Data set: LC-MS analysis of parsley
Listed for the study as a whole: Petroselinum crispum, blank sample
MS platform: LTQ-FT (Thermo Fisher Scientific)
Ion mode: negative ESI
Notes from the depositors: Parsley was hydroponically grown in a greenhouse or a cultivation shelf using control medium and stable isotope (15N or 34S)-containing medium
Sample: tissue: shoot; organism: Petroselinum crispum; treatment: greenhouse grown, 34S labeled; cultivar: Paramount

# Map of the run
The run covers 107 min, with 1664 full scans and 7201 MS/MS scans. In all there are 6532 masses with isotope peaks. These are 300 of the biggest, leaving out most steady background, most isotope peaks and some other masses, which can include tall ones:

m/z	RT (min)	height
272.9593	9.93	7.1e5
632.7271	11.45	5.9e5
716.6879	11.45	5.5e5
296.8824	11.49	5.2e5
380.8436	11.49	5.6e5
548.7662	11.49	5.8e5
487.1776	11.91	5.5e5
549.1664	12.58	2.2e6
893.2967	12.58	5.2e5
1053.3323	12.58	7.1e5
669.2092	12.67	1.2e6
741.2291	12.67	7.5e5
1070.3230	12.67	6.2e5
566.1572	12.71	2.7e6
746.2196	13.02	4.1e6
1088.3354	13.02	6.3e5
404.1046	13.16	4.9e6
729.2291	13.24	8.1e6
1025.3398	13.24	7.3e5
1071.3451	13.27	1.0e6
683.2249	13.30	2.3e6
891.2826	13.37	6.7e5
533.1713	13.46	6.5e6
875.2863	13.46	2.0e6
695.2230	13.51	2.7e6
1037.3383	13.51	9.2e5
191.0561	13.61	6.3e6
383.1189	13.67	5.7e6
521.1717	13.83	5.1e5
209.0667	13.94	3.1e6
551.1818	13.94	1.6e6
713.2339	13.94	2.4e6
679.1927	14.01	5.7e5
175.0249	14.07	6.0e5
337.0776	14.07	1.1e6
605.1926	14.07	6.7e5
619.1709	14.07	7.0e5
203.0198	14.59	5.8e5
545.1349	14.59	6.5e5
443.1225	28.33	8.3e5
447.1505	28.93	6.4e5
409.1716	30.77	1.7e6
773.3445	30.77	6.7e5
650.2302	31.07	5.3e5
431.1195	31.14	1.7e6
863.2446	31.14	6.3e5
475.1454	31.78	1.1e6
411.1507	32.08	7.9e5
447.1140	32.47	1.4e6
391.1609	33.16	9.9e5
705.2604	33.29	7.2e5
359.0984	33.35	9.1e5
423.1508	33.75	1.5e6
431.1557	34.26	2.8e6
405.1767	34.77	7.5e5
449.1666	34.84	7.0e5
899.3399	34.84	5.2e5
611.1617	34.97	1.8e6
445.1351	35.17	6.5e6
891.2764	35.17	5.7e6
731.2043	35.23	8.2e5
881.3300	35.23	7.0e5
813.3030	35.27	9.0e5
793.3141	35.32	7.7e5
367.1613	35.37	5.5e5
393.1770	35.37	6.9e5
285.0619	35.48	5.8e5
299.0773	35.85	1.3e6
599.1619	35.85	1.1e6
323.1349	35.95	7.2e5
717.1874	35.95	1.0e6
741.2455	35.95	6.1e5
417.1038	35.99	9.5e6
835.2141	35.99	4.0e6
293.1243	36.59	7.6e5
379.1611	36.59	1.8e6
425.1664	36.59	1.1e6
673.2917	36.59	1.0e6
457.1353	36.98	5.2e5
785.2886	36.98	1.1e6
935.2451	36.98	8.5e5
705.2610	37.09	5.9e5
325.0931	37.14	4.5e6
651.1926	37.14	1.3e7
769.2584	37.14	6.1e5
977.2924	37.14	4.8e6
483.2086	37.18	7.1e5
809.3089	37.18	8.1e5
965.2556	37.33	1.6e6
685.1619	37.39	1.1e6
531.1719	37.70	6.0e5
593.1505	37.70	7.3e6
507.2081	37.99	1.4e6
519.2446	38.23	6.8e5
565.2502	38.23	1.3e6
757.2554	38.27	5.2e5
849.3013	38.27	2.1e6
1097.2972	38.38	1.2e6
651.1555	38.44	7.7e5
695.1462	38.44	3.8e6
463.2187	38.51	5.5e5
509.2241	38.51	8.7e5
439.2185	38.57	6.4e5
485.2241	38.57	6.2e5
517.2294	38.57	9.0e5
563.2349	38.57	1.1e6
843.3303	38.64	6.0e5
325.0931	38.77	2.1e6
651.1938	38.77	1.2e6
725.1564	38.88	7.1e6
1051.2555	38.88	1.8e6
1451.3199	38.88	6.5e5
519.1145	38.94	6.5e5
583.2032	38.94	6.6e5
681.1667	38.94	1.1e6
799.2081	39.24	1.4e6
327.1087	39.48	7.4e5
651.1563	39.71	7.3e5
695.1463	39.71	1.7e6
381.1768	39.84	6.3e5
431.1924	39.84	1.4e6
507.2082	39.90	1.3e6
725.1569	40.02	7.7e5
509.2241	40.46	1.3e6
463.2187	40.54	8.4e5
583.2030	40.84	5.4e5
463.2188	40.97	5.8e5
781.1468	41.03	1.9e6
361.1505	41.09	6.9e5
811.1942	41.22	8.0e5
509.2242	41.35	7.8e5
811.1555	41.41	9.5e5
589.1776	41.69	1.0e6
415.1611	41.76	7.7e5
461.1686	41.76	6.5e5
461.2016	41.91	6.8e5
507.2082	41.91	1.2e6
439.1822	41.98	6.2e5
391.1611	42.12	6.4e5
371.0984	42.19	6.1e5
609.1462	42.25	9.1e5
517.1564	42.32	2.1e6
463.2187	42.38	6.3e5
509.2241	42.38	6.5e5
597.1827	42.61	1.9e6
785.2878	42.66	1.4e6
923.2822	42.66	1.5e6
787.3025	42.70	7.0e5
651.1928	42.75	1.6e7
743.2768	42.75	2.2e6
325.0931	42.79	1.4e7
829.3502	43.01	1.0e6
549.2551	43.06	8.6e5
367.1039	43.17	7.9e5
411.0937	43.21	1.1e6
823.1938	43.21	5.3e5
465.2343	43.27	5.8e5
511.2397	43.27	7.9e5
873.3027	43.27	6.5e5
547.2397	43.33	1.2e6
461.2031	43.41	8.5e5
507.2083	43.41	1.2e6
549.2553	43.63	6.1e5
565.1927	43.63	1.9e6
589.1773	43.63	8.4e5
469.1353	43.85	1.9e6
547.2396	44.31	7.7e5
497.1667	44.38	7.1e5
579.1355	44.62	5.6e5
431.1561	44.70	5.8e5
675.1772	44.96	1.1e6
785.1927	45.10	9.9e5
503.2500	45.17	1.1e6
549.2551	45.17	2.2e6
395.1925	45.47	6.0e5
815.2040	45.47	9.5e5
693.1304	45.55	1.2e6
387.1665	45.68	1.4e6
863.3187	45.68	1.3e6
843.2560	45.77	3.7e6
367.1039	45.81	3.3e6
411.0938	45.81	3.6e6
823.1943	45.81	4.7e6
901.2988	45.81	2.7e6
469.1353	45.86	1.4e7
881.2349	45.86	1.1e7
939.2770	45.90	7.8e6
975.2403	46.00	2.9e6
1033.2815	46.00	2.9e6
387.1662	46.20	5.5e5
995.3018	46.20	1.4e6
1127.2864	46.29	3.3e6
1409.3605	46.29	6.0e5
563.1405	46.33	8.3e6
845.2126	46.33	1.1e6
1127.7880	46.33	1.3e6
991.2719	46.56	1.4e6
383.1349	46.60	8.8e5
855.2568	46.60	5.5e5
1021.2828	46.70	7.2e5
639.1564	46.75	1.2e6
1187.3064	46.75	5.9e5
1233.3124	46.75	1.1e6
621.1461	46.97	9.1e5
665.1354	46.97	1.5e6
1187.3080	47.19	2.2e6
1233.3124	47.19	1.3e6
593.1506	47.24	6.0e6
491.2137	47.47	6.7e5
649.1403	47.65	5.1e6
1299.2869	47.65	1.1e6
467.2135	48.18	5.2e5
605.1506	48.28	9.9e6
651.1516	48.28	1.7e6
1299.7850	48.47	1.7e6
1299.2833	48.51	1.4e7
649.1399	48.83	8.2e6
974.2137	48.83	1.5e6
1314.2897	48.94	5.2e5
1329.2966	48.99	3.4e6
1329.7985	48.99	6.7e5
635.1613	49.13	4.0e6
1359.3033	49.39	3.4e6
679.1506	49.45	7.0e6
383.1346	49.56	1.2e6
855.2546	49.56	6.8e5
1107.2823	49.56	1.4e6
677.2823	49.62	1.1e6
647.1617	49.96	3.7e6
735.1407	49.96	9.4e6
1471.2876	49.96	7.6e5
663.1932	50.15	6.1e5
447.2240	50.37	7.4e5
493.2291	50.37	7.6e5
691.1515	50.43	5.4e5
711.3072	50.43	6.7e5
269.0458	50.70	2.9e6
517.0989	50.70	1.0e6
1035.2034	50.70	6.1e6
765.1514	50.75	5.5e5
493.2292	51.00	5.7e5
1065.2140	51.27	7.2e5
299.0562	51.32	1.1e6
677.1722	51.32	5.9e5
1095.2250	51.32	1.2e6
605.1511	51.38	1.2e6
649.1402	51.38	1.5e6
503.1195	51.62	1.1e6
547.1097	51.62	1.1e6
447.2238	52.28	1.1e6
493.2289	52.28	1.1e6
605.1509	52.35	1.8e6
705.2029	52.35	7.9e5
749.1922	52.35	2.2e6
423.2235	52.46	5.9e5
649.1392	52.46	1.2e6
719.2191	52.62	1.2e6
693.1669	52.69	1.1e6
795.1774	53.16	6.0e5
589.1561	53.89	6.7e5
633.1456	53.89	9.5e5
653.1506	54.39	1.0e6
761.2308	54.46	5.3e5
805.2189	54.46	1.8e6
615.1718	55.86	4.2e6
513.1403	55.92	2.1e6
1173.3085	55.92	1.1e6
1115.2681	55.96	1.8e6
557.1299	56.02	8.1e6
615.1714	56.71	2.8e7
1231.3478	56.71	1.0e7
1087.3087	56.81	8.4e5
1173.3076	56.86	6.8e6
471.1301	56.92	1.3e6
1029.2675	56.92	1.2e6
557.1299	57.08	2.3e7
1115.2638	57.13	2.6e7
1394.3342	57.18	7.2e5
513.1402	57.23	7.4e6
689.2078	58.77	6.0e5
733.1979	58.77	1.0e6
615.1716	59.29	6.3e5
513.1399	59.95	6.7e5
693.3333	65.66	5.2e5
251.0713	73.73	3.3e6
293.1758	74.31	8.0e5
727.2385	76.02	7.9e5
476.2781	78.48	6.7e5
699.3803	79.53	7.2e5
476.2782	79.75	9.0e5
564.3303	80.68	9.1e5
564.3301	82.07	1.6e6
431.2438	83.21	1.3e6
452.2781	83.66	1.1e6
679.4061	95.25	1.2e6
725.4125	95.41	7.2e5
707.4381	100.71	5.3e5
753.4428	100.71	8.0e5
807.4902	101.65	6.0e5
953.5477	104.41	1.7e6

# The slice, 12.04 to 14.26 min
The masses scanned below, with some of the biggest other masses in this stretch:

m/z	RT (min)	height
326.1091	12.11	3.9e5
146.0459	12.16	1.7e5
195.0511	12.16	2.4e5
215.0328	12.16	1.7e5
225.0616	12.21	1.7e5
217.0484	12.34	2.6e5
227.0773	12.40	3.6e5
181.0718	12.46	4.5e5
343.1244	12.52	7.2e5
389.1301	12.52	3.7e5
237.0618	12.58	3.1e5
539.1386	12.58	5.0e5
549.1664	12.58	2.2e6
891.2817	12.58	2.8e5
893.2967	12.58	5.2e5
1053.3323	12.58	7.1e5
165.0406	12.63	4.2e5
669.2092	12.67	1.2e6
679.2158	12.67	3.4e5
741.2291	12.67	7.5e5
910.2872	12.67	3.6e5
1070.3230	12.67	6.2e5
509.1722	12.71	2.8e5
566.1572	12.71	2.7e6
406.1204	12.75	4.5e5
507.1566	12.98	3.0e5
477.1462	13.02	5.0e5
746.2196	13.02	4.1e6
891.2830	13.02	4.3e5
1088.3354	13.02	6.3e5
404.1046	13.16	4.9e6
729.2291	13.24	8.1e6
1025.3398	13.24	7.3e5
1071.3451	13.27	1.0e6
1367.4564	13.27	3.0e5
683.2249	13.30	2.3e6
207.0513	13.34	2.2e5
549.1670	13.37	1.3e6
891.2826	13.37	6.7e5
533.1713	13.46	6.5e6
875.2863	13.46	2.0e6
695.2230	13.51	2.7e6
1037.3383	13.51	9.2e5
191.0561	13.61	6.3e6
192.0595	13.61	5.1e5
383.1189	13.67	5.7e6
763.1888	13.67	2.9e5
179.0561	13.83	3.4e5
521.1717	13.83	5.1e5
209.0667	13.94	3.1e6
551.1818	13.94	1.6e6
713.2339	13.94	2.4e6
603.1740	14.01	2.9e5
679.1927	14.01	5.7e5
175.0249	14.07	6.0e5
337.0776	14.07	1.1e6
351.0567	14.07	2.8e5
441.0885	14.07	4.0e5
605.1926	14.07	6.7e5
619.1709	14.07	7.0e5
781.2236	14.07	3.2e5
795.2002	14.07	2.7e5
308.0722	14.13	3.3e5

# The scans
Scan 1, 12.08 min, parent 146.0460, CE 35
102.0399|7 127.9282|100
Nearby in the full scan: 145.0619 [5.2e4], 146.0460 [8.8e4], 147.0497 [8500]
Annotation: Ion formula probably C5H8NO4-. A better scan would help confirm this. Some main peaks are unassigned, so the spectrum may be mixed.

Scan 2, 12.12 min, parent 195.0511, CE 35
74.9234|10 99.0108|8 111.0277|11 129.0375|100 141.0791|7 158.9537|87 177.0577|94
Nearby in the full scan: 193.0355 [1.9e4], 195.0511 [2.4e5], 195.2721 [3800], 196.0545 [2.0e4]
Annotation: Ion formula probably C6H11O7-. A better scan would help confirm this. Some main peaks are unassigned, so the spectrum may be mixed.

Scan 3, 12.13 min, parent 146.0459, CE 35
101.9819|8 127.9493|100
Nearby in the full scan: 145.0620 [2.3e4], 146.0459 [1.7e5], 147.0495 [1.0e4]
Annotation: Ion formula probably C5H8NO4-. A better scan would help confirm this. Some main peaks are unassigned, so the spectrum may be mixed.

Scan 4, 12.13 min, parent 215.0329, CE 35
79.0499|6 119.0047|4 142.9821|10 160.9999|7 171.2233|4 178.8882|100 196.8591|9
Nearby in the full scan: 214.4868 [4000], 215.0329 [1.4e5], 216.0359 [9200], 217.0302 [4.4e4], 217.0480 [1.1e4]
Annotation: Ion formula probably C5H12O7P-. A better scan would help confirm this. Some main peaks are unassigned, so the spectrum may be mixed.

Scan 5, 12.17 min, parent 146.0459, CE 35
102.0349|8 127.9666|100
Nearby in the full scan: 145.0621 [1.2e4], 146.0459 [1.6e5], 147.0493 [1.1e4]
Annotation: Ion formula probably C5H8NO4-. A better scan would help confirm this. Some main peaks are unassigned, so the spectrum may be mixed.

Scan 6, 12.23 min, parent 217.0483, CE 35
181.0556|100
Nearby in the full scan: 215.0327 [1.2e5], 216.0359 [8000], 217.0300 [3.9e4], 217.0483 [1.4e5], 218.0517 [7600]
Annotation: Ion formula probably C6H14ClO6-. Another ion of the same compound would help confirm this. Some main peaks are unassigned, so the spectrum may be mixed.

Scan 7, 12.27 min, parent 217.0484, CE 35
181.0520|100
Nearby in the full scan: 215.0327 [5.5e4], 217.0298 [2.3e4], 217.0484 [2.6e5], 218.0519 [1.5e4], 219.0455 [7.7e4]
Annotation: Ion formula probably C6H14ClO6-. Another ion of the same compound would help confirm this. Some main peaks are unassigned, so the spectrum may be mixed.

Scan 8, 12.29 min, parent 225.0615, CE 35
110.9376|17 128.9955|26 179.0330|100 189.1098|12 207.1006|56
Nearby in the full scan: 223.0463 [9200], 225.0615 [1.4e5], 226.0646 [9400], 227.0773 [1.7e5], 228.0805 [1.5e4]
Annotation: Ion formula probably C7H13O8-. A better scan would help confirm this. Some main peaks are unassigned, so the spectrum may be mixed.

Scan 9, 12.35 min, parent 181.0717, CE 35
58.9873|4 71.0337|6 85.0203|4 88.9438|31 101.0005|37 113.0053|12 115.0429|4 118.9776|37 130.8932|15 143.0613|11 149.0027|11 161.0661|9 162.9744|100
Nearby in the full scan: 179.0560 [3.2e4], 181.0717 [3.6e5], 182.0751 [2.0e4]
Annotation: Ion formula probably C6H13O6-. Some main peaks are unassigned, so the spectrum may be mixed.

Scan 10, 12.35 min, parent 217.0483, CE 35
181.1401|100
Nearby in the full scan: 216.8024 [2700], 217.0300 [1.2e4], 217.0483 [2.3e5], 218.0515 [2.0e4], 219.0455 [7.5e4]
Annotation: Ion formula probably C6H14ClO6-. Another ion of the same compound would help confirm this. Some main peaks are unassigned, so the spectrum may be mixed.

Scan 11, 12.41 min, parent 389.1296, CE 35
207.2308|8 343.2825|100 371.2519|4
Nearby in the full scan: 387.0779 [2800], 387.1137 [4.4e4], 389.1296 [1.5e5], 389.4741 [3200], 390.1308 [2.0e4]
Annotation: Ion formula probably C13H25O13-. Another ion of the same compound would help confirm this. Some main peaks are unassigned, so the spectrum may be mixed.

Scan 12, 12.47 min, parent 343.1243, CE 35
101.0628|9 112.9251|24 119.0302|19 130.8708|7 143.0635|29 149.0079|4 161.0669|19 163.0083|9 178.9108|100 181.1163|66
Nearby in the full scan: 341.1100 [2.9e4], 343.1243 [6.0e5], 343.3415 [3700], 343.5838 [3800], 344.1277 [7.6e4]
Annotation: Ion formula probably C12H23O11-. A better scan would help confirm this. Some main peaks are unassigned, so the spectrum may be mixed.

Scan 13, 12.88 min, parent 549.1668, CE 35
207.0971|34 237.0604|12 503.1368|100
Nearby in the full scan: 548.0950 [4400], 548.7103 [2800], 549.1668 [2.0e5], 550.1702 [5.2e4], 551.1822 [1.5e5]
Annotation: Ion formula probably C19H33O18-. A better scan would help confirm this. Some main peaks are unassigned, so the spectrum may be mixed.

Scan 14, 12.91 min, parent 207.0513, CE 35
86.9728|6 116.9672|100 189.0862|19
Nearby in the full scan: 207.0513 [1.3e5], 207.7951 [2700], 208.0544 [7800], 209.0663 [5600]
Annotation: Ion formula probably C7H11O7-. A better scan would help confirm this. Some main peaks are unassigned, so the spectrum may be mixed.

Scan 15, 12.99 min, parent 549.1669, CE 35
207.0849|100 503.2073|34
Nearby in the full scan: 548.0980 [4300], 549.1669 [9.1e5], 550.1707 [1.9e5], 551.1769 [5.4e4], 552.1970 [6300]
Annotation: Ion formula probably C19H33O18-. A better scan would help confirm this. Some main peaks are unassigned, so the spectrum may be mixed.

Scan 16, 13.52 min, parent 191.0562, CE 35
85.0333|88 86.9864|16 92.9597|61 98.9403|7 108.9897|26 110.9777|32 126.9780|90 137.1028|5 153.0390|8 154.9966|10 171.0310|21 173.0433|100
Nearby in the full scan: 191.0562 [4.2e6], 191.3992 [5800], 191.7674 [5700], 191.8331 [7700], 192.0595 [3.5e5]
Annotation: Likely formula C7H12O6 ([M-H]-, ion C7H11O6-). Some main peaks are unassigned, so the spectrum may be mixed.

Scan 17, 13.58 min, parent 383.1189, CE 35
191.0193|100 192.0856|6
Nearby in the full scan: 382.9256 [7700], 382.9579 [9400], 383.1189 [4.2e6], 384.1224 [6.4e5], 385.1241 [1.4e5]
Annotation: [2M-H]- of C7H12O6; a weak lead is Quinic acid, O=C(O)C1(O)CC(O)C(O)C(O)C1 or something close to it. Another ion of the same compound would help confirm this.
Peak formulas, by exact mass:
  191.0193: C6H7O7-

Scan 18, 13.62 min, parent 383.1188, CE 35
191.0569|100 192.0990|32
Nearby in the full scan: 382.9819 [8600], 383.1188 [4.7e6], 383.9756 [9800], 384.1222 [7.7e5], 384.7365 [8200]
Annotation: Ion formula probably C14H23O12-. Another ion of the same compound would help confirm this.
Peak formulas, by exact mass:
  191.0569: C7H11O6-

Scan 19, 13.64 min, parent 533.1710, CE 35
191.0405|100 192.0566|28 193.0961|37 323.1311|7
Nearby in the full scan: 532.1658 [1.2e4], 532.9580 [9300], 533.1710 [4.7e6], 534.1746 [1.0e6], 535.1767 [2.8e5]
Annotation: Ranked ion formulas (unconfirmed): C24H29N4O8S-, score 0.17. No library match.

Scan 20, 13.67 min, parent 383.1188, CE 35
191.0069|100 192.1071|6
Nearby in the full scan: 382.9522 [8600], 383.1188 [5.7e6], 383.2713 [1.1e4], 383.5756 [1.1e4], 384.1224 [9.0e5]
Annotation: Ion formula probably C14H23O12-. Another ion of the same compound would help confirm this. Some main peaks are unassigned, so the spectrum may be mixed.

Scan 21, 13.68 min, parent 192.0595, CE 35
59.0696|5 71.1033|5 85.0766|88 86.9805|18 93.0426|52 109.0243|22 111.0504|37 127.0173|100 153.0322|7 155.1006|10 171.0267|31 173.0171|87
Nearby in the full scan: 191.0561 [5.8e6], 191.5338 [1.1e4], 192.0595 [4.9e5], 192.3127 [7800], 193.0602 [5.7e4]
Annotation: Ion formula probably C7H11O6-. What was isolated is the M+1 isotope of that ion.

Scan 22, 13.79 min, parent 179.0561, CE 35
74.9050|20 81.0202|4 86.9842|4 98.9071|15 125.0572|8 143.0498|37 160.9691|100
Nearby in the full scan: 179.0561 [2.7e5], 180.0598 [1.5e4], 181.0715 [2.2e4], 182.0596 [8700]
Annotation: Ion formula probably C6H11O6-. Some main peaks are unassigned, so the spectrum may be mixed.

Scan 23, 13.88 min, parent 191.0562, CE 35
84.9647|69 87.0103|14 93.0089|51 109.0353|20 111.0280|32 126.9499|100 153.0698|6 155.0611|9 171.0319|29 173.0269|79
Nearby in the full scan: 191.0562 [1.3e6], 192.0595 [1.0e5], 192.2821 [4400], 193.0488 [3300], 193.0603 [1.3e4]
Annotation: Ion formula probably C7H11O6-. Some main peaks are unassigned, so the spectrum may be mixed.

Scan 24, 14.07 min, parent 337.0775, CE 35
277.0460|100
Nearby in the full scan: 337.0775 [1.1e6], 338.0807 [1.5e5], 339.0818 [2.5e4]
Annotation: Ion formula probably C12H17O11-. A better scan would help confirm this. Some main peaks are unassigned, so the spectrum may be mixed.

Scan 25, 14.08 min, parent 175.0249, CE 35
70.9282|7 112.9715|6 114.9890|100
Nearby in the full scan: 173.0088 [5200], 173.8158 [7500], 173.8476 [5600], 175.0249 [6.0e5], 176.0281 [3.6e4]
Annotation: Ion formula probably C6H7O6-. Some main peaks are unassigned, so the spectrum may be mixed.

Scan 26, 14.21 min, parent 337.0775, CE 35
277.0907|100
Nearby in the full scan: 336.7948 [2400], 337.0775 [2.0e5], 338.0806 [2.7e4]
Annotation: Ion formula probably C12H17O11-. A better scan would help confirm this.

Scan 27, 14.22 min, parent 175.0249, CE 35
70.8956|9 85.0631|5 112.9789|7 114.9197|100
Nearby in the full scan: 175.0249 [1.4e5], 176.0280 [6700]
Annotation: Ion formula probably C6H7O6-. A better scan would help confirm this. Some main peaks are unassigned, so the spectrum may be mixed.

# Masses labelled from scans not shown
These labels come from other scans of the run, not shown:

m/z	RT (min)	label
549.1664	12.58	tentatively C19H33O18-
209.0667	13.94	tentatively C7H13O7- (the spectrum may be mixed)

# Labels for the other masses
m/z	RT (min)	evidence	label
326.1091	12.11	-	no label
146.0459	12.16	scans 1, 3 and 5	tentatively C5H8NO4- (the spectrum may be mixed)
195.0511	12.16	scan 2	tentatively C6H11O7- (the spectrum may be mixed)
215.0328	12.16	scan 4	tentatively C5H12O7P- (the spectrum may be mixed)
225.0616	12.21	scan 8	tentatively C7H13O8- (the spectrum may be mixed)
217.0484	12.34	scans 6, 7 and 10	tentatively C6H14ClO6- (the spectrum may be mixed)
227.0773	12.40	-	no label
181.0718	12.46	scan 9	tentatively C6H13O6- (the spectrum may be mixed)
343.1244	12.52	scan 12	tentatively C12H23O11- (the spectrum may be mixed)
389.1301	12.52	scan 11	tentatively C13H25O13- (the spectrum may be mixed)
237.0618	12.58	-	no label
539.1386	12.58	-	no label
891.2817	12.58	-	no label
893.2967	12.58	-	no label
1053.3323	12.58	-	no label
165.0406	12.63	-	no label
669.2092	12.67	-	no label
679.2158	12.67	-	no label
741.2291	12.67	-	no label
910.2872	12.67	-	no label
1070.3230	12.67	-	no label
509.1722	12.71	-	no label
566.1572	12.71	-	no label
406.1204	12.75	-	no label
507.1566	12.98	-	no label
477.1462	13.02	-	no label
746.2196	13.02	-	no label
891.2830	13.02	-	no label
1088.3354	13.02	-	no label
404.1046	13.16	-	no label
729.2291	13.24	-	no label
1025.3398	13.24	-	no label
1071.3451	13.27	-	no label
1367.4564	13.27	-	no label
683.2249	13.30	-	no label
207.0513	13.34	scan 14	tentatively C7H11O7- (the spectrum may be mixed)
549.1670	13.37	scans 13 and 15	tentatively C19H33O18- (the spectrum may be mixed)
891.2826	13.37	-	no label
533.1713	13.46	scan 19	no label
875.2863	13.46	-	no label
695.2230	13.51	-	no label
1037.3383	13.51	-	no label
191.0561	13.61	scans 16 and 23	probably C7H12O6 [M-H]- (the spectrum may be mixed)
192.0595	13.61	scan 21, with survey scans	probably an isotope peak of 191.0561
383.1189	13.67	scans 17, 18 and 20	tentatively Quinic acid or an isomer, C7H12O6 [2M-H]-
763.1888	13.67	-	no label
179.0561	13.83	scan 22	tentatively C6H11O6- (the spectrum may be mixed)
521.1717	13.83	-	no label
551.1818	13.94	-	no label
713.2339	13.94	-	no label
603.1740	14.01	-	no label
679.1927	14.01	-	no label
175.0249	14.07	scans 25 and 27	tentatively C6H7O6- (the spectrum may be mixed)
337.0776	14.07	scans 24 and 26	tentatively C12H17O11- (the spectrum may be mixed)
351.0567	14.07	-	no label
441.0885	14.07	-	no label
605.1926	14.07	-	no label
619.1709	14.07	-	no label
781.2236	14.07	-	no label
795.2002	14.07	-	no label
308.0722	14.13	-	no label